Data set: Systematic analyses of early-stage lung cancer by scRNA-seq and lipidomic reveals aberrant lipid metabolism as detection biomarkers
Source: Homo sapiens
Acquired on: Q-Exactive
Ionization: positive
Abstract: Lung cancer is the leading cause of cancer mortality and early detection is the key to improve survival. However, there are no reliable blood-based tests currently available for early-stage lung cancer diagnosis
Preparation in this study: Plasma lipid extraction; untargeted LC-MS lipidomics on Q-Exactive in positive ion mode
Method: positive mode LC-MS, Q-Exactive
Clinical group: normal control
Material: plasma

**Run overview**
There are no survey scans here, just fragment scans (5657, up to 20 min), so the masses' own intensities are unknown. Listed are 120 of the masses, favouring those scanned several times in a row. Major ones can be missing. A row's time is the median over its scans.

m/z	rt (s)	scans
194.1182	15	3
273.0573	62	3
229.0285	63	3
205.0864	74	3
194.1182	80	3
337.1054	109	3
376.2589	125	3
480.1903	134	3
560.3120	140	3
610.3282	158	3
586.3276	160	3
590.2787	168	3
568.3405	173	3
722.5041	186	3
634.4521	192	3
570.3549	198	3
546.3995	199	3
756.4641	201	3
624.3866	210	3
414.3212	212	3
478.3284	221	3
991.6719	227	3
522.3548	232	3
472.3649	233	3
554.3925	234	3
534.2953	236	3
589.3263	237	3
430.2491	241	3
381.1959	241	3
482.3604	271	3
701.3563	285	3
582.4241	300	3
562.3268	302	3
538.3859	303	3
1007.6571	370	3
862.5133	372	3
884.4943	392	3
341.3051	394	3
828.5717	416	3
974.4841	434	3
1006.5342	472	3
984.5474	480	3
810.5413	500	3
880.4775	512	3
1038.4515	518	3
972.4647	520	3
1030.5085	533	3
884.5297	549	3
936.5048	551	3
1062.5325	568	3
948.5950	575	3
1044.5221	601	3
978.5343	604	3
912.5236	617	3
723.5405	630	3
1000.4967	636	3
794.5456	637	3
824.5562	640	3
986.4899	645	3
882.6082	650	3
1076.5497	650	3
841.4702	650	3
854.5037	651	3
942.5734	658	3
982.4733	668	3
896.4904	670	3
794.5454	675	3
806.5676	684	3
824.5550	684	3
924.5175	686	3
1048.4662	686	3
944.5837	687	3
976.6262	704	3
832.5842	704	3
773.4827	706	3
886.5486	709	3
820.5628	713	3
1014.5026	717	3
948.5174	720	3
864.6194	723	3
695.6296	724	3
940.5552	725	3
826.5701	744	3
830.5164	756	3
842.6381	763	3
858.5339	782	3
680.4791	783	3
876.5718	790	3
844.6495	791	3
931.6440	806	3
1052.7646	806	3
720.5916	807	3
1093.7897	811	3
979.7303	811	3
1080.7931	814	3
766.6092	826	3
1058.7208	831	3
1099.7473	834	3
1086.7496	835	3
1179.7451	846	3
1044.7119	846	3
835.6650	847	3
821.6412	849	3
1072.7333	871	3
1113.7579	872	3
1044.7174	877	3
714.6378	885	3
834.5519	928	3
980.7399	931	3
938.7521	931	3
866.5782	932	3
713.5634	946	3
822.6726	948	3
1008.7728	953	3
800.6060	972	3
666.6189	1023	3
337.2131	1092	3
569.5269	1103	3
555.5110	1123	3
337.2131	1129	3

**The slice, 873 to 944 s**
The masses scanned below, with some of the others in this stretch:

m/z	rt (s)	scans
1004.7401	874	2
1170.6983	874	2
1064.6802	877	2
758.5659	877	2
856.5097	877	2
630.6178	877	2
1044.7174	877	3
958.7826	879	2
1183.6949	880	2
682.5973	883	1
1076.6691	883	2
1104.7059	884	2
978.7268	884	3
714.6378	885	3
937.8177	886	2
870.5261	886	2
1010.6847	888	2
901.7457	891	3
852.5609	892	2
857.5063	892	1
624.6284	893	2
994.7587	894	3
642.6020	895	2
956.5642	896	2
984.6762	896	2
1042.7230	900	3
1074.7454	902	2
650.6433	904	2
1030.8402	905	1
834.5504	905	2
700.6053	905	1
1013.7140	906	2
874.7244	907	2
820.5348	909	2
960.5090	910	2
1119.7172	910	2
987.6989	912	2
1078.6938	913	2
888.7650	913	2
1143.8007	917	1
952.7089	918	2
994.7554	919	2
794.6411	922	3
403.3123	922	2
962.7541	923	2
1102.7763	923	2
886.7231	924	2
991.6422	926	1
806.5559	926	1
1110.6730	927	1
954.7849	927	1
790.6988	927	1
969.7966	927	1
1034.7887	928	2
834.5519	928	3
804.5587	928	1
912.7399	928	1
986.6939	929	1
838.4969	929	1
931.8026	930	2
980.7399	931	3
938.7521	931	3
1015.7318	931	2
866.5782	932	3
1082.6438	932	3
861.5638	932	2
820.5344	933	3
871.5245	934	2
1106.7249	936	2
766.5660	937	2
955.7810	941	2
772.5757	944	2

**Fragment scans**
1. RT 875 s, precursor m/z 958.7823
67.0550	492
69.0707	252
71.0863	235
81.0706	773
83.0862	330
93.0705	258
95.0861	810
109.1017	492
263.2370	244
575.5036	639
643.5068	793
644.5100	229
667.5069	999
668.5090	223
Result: Small ions: 109.1017 C8H13+, 95.0861 C7H11+, 93.0705 C7H9+, 83.0862 C6H11+, 81.0706 C6H9+, 71.0863 C5H11+, 69.0707 C5H9+, 67.0550 C5H7+. No confident formula. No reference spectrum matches.

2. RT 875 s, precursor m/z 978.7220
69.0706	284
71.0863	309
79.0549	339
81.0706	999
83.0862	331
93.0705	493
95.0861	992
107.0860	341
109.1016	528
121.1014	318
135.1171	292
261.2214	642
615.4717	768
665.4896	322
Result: Small ions: 121.1014 C9H13+, 109.1016 C8H13+, 107.0860 C8H11+, 95.0861 C7H11+, 93.0705 C7H9+, 83.0862 C6H11+, 81.0706 C6H9+, 79.0549 C6H7+, 71.0863 C5H11+, 69.0706 C5H9+. No confident formula. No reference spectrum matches.

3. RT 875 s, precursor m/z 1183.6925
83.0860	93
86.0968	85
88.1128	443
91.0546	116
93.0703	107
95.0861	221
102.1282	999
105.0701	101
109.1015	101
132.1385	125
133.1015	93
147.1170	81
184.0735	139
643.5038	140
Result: Small ions: 132.1385 C7H18NO+, 109.1015 C8H13+, 105.0701 C8H9+, 102.1282 C6H16N+, 95.0861 C7H11+, 93.0703 C7H9+, 91.0546 C7H7+, 88.1128 C5H14N+, 86.0968 C5H12N+, 83.0860 C6H11+. No confident formula. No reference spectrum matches.

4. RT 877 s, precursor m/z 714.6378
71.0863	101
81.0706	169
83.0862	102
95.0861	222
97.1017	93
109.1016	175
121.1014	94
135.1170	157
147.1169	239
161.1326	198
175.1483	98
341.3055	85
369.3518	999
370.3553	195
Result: Ion formula probably C46H84NO4+. Confidence 0.76.
Fragment ions:
  71.0863 C5H11+
  81.0706 C6H9+
  83.0862 C6H11+
  95.0861 C7H11+
  97.1017 C7H13+
  109.1016 C8H13+
  121.1014 C9H13+
  135.1170 C10H15+
  147.1169 C11H15+
  161.1326 C12H17+
  175.1483 C13H19+
  341.3055 C21H41O3+
  369.3518 C27H45+

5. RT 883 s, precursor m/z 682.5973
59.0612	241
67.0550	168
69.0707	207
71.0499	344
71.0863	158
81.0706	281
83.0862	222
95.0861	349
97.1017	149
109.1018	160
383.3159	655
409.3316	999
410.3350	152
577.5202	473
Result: C41H80NO6+; most likely C41H76O6 as [M+NH4]+. No structure assigned. Confidence 0.98. Class: Glycerolipids.
Fragment ions:
  67.0550 C5H7+
  69.0707 C5H9+
  71.0499 C4H7O+
  71.0863 C5H11+
  81.0706 C6H9+
  83.0862 C6H11+
  95.0861 C7H11+
  97.1017 C7H13+
  109.1018 C8H13+
  383.3159 C23H43O4+
  409.3316 C25H45O4+
  577.5202 C37H69O4+ loss of C4H11NO2

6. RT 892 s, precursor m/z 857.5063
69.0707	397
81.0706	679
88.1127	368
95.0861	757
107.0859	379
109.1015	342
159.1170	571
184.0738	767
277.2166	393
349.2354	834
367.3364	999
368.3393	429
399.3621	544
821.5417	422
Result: Small ions: 109.1015 C8H13+, 107.0859 C8H11+, 95.0861 C7H11+, 88.1127 C5H14N+, 81.0706 C6H9+, 69.0707 C5H9+. No confident formula. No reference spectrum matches.

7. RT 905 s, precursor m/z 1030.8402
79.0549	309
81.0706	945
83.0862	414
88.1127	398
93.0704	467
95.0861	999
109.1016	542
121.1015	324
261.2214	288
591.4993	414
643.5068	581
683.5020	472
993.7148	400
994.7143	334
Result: Small ions: 121.1015 C9H13+, 109.1016 C8H13+, 95.0861 C7H11+, 93.0704 C7H9+, 88.1127 C5H14N+, 83.0862 C6H11+, 81.0706 C6H9+, 79.0549 C6H7+. No confident formula. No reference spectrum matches.

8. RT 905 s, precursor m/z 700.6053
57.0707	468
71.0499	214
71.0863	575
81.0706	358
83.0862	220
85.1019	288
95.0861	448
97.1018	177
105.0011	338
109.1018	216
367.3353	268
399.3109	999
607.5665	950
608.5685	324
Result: Composition C41H82NO7+; not identified further. Confidence 0.97. Class: Glycerolipids.
Fragment ions:
  57.0707 C4H9+
  71.0499 C4H7O+
  71.0863 C5H11+
  81.0706 C6H9+
  83.0862 C6H11+
  85.1019 C6H13+
  95.0861 C7H11+
  97.1018 C7H13+
  109.1018 C8H13+
  367.3353 C27H43+
  399.3109 C23H43O5+
  607.5665 C39H75O4+ loss of C2H7NO3

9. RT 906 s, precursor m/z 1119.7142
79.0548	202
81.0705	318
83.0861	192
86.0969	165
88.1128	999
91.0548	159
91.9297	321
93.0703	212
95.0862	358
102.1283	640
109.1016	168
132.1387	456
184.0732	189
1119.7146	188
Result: Small ions: 132.1387 C7H18NO+, 109.1016 C8H13+, 102.1283 C6H16N+, 95.0862 C7H11+, 93.0703 C7H9+, 91.0548 C7H7+, 88.1128 C5H14N+, 86.0969 C5H12N+, 83.0861 C6H11+, 81.0705 C6H9+, 79.0548 C6H7+. Commonly read as 91.0548 (benzyl or tropylium), though other structures fit. No confident formula. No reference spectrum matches.

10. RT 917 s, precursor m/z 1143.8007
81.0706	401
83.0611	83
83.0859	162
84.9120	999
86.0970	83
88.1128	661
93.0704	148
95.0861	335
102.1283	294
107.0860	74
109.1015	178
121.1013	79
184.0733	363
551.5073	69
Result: Small ions: 109.1015 C8H13+, 107.0860 C8H11+, 102.1283 C6H16N+, 95.0861 C7H11+, 93.0704 C7H9+, 88.1128 C5H14N+, 86.0970 C5H12N+, 83.0859 C6H11+, 83.0611 C4H7N2+, 81.0706 C6H9+. No confident formula. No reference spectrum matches.

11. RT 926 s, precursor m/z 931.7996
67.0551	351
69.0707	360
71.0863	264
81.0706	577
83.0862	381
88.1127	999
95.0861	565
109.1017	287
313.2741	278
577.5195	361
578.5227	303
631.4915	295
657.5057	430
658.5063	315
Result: Ion formula probably C57H107N2O7+. Another ion of the same compound would help confirm this. Confidence 0.72.
Fragment ions:
  67.0551 C5H7+
  69.0707 C5H9+
  71.0863 C5H11+
  81.0706 C6H9+
  83.0862 C6H11+
  88.1127 C5H14N+
  95.0861 C7H11+
  109.1017 C8H13+
  313.2741 C19H37O3+
  631.4915 C39H67O6+

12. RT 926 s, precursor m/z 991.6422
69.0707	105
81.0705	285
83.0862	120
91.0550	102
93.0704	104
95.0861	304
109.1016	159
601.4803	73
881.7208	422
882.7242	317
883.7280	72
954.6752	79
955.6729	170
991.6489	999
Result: Mass differences fit HCl to 955.6729. Small ions: 109.1016 C8H13+, 95.0861 C7H11+, 93.0704 C7H9+, 91.0550 C7H7+, 83.0862 C6H11+, 81.0705 C6H9+, 69.0707 C5H9+. Commonly read as 91.0550 (benzyl or tropylium), though other structures fit. No confident formula. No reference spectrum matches.

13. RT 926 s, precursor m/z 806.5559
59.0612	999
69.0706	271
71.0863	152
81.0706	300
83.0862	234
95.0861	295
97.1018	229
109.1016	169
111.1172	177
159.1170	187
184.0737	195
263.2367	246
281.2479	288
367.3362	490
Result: Small ions: 111.1172 C8H15+, 109.1016 C8H13+, 97.1018 C7H13+, 95.0861 C7H11+, 83.0862 C6H11+, 81.0706 C6H9+, 71.0863 C5H11+, 69.0706 C5H9+, 59.0612 C2H7N2+. No confident formula. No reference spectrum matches.

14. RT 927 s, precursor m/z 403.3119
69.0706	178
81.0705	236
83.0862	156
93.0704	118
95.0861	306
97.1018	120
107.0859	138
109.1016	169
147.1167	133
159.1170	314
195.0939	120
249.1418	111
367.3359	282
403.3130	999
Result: Mass differences fit HCl to 367.3359. Small ions: 109.1016 C8H13+, 107.0859 C8H11+, 97.1018 C7H13+, 95.0861 C7H11+, 93.0704 C7H9+, 83.0862 C6H11+, 81.0705 C6H9+, 69.0706 C5H9+. No confident formula. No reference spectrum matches.

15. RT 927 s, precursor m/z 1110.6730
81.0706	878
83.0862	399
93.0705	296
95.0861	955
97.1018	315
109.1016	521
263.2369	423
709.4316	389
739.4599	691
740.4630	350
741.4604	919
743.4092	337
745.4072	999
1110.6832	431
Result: Small ions: 109.1016 C8H13+, 97.1018 C7H13+, 95.0861 C7H11+, 93.0705 C7H9+, 83.0862 C6H11+, 81.0706 C6H9+. No confident formula. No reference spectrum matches.

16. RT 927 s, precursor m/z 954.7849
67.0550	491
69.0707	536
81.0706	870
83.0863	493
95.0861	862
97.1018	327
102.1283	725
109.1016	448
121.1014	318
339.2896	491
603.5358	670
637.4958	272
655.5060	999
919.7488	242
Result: Mass differences fit H2O + NH3 to 919.7488. Small ions: 109.1016 C8H13+, 102.1283 C6H16N+, 97.1018 C7H13+, 95.0861 C7H11+, 83.0863 C6H11+, 81.0706 C6H9+, 69.0707 C5H9+, 67.0550 C5H7+. No confident formula. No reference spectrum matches.

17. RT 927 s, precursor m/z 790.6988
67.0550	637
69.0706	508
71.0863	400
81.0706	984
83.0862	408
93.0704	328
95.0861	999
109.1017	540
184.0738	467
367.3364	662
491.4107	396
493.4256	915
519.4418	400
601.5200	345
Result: Small ions: 109.1017 C8H13+, 95.0861 C7H11+, 93.0704 C7H9+, 83.0862 C6H11+, 81.0706 C6H9+, 71.0863 C5H11+, 69.0706 C5H9+, 67.0550 C5H7+. No confident formula. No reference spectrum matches.

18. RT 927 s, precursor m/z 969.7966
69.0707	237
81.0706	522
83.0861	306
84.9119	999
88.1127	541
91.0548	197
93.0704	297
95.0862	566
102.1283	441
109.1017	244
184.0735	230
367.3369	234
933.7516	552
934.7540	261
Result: Small ions: 109.1017 C8H13+, 102.1283 C6H16N+, 95.0862 C7H11+, 93.0704 C7H9+, 91.0548 C7H7+, 88.1127 C5H14N+, 83.0861 C6H11+, 81.0706 C6H9+, 69.0707 C5H9+. Commonly read as 91.0548 (benzyl or tropylium), though other structures fit. No confident formula. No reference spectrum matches.

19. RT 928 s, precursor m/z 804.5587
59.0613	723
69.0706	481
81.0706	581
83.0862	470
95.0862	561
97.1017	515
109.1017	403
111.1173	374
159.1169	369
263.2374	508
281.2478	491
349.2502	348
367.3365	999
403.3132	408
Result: Small ions: 111.1173 C8H15+, 109.1017 C8H13+, 97.1017 C7H13+, 95.0862 C7H11+, 83.0862 C6H11+, 81.0706 C6H9+, 69.0706 C5H9+, 59.0613 C2H7N2+. No confident formula. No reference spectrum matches.

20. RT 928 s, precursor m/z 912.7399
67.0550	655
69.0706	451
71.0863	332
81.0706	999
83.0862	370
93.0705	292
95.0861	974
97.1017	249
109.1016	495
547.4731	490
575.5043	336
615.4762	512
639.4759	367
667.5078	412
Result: Ion formula probably C53H103NO8P+. This spectrum alone may not be enough to confirm it. Confidence 0.51.
Fragment ions:
  67.0550 C5H7+
  69.0706 C5H9+
  71.0863 C5H11+
  81.0706 C6H9+
  83.0862 C6H11+
  93.0705 C7H9+
  95.0861 C7H11+
  97.1017 C7H13+
  109.1016 C8H13+
  547.4731 C35H63O4+
  575.5043 C37H67O4+
  615.4762 C35H68O6P+
  639.4759 C37H68O6P+
  667.5078 C39H72O6P+

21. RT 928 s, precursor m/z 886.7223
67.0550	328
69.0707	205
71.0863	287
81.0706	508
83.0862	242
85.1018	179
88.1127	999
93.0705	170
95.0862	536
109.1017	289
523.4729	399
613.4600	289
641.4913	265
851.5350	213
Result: Ion formula probably C53H101KNO6+. Another ion of the same compound would help confirm this. Confidence 0.55.
Fragment ions:
  67.0550 C5H7+
  69.0707 C5H9+
  71.0863 C5H11+
  81.0706 C6H9+
  83.0862 C6H11+
  85.1018 C6H13+
  88.1127 C5H14N+
  93.0705 C7H9+
  95.0862 C7H11+
  109.1017 C8H13+
  523.4729 C33H63O4+
  613.4600 C37H66KO4+
  641.4913 C39H70KO4+

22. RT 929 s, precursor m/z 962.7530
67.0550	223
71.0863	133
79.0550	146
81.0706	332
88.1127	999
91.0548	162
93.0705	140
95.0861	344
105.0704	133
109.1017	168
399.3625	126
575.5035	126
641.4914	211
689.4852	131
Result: Small ions: 109.1017 C8H13+, 105.0704 C8H9+, 95.0861 C7H11+, 93.0705 C7H9+, 91.0548 C7H7+, 88.1127 C5H14N+, 81.0706 C6H9+, 79.0550 C6H7+, 71.0863 C5H11+, 67.0550 C5H7+. Commonly read as 91.0548 (benzyl or tropylium), though other structures fit. No confident formula. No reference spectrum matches.

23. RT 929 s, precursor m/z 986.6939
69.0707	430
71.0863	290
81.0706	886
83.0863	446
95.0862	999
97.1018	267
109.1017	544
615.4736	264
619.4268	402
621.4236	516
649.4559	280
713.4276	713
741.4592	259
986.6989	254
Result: Small ions: 109.1017 C8H13+, 97.1018 C7H13+, 95.0862 C7H11+, 83.0863 C6H11+, 81.0706 C6H9+, 71.0863 C5H11+, 69.0707 C5H9+. No confident formula. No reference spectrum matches.

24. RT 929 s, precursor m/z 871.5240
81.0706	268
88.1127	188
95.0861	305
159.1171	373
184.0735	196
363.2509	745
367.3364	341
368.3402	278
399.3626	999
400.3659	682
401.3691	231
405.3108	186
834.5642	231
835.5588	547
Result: Small ions: 95.0861 C7H11+, 88.1127 C5H14N+, 81.0706 C6H9+. No confident formula. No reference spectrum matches.

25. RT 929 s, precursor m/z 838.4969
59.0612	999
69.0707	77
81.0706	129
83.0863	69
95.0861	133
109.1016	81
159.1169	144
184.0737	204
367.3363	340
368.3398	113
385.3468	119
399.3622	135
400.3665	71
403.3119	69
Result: Small ions: 109.1016 C8H13+, 95.0861 C7H11+, 83.0863 C6H11+, 81.0706 C6H9+, 69.0707 C5H9+, 59.0612 C2H7N2+. No confident formula. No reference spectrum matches.

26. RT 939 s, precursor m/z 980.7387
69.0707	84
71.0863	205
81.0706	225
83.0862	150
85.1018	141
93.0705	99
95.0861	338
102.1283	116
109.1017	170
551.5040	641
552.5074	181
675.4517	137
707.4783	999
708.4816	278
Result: Small ions: 109.1017 C8H13+, 102.1283 C6H16N+, 95.0861 C7H11+, 93.0705 C7H9+, 85.1018 C6H13+, 83.0862 C6H11+, 81.0706 C6H9+, 71.0863 C5H11+, 69.0707 C5H9+. No confident formula. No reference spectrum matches.

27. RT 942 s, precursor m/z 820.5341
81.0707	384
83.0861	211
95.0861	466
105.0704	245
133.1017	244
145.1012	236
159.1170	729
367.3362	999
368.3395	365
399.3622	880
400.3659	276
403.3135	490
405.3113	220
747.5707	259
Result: Small ions: 133.1017 C10H13+, 105.0704 C8H9+, 95.0861 C7H11+, 83.0861 C6H11+, 81.0707 C6H9+. No confident formula. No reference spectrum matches.

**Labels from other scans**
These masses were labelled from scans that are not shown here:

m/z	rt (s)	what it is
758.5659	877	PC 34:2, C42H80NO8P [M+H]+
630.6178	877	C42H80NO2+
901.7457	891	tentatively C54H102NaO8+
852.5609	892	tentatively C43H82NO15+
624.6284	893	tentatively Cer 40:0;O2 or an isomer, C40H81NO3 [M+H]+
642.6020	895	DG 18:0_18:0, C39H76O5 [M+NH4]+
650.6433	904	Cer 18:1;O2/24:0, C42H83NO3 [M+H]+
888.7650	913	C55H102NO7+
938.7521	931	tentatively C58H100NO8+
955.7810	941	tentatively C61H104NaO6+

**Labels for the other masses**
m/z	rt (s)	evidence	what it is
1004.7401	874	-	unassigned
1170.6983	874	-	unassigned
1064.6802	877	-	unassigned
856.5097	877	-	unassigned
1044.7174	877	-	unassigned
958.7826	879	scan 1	unassigned
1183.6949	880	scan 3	unassigned
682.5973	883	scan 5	probably C41H76O6 [M+NH4]+
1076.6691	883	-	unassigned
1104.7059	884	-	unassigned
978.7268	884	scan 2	unassigned
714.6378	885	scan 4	tentatively C46H84NO4+
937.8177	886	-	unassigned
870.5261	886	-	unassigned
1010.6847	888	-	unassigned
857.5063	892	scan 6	unassigned
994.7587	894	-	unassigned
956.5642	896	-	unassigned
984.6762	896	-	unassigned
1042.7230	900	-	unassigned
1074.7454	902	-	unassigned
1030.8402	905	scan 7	unassigned
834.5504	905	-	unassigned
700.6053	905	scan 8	C41H82NO7+
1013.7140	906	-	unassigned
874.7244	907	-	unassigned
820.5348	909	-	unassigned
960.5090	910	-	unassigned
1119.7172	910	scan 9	unassigned
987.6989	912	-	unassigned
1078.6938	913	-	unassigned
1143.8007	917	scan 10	unassigned
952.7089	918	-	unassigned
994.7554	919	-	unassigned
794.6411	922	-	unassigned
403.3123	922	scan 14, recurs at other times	unassigned (perhaps background, or a peak's tail)
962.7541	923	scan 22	unassigned
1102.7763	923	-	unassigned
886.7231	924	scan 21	tentatively C53H101KNO6+
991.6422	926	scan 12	unassigned
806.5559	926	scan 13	unassigned
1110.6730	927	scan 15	unassigned
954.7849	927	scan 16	unassigned
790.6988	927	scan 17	unassigned
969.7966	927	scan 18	unassigned
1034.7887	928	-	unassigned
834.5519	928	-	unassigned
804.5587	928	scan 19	unassigned
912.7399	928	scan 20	tentatively C53H103NO8P+
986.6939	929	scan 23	unassigned
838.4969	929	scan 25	unassigned
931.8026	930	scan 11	tentatively C57H107N2O7+
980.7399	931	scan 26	unassigned
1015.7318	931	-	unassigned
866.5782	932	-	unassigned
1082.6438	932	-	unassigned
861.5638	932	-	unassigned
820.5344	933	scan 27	unassigned
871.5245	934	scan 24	unassigned
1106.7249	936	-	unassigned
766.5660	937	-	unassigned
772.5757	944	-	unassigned